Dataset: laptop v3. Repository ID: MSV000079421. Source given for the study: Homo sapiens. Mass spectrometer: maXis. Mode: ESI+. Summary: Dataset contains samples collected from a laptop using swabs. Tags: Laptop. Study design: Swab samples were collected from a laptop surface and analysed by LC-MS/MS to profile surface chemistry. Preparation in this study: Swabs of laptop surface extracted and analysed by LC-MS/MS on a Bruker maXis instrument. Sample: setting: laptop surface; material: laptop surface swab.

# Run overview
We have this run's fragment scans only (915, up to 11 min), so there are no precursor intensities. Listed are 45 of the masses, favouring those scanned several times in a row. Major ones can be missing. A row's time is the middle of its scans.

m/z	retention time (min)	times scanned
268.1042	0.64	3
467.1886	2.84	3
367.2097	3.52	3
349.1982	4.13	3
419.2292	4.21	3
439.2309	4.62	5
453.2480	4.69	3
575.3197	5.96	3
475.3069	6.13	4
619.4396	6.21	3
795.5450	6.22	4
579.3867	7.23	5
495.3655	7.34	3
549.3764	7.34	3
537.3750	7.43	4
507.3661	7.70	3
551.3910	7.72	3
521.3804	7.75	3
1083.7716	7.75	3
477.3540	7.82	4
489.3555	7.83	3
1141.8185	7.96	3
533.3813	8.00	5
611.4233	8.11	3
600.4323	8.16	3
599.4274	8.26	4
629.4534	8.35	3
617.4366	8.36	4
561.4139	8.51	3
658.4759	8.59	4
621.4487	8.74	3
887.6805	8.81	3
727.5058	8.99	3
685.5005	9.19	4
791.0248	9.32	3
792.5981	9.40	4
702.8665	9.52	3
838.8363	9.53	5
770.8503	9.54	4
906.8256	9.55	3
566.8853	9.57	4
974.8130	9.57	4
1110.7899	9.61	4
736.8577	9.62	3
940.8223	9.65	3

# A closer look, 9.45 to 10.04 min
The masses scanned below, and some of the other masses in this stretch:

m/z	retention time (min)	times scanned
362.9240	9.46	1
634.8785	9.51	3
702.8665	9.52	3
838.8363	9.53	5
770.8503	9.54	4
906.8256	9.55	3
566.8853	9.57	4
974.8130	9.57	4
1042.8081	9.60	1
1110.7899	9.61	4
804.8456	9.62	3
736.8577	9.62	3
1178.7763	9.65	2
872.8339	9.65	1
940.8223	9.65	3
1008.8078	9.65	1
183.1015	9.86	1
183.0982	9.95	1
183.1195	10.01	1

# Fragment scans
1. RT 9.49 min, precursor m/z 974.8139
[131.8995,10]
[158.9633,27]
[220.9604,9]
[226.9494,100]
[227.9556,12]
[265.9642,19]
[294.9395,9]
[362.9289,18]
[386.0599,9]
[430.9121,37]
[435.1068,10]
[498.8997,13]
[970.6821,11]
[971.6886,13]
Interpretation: Ion formula probably C63H108NO6+. This scan alone may not settle the call. Much of the strong signal is not assigned to this ion.

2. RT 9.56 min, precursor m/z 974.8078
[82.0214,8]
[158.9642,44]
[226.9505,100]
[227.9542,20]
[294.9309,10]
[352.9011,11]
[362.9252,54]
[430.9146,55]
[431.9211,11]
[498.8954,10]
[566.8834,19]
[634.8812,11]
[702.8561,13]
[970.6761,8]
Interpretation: Reads as salt cluster ion. This scan alone may not settle the call.

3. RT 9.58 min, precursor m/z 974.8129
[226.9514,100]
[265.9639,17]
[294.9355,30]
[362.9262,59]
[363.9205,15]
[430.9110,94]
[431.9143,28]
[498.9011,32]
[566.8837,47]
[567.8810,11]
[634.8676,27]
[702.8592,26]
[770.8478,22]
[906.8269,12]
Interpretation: Ion formula probably C63H108NO6+. This scan alone may not settle the call. Much of the strong signal is not assigned to this ion.

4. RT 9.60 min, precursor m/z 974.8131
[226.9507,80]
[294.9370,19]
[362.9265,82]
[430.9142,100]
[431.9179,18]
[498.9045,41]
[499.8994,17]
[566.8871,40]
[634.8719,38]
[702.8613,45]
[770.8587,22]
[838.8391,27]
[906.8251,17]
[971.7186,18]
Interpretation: Ion formula probably C63H108NO6+. Much of the strong signal is not assigned to this ion.

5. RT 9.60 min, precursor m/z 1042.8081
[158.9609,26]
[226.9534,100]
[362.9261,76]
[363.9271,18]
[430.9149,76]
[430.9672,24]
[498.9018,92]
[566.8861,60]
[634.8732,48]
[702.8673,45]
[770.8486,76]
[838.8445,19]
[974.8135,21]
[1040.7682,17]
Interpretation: Ion formula probably C64H109NNaO8+. This ion alone may not settle the call. Much of the strong signal is not assigned to this ion.

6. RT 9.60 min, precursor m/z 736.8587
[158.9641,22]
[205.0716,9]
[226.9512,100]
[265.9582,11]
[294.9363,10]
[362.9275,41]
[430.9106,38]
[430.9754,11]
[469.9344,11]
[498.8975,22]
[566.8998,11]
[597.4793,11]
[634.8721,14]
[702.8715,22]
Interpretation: Neutral losses: H2S to 702.8715.

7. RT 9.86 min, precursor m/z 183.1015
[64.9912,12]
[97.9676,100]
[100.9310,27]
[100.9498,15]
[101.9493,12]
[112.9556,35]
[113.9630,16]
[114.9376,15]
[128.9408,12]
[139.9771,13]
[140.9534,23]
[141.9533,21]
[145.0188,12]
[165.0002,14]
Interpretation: Ion formula probably C10H15O3+. Much of the strong signal is not assigned to this ion.

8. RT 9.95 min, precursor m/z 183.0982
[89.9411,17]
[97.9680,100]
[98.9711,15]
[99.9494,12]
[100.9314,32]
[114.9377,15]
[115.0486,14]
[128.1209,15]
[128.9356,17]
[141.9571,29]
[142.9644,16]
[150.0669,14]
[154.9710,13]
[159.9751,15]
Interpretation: Ion formula probably C6H11N6O+. This spectrum alone may not be enough to confirm it. Much of the strong signal is not assigned to this ion.

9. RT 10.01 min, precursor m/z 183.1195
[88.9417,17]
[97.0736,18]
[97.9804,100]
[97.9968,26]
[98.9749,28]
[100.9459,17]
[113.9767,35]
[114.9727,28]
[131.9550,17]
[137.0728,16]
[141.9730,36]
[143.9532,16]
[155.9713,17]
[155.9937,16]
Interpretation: Unknown.

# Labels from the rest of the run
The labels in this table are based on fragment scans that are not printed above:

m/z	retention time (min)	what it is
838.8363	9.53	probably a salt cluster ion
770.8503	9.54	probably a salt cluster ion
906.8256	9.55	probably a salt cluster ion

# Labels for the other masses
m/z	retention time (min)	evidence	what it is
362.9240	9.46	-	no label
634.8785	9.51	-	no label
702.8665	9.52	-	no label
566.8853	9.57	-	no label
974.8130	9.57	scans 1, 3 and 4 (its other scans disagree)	tentatively C63H108NO6+ (the spectrum may be mixed)
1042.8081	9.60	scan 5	tentatively C64H109NNaO8+ (the spectrum may be mixed)
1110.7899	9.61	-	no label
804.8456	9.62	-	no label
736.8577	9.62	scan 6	no label
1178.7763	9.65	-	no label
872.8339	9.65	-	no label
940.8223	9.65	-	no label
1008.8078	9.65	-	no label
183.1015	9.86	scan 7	tentatively C10H15O3+ (the spectrum may be mixed)
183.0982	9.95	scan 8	tentatively C6H11N6O+ (the spectrum may be mixed)
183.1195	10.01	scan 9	no label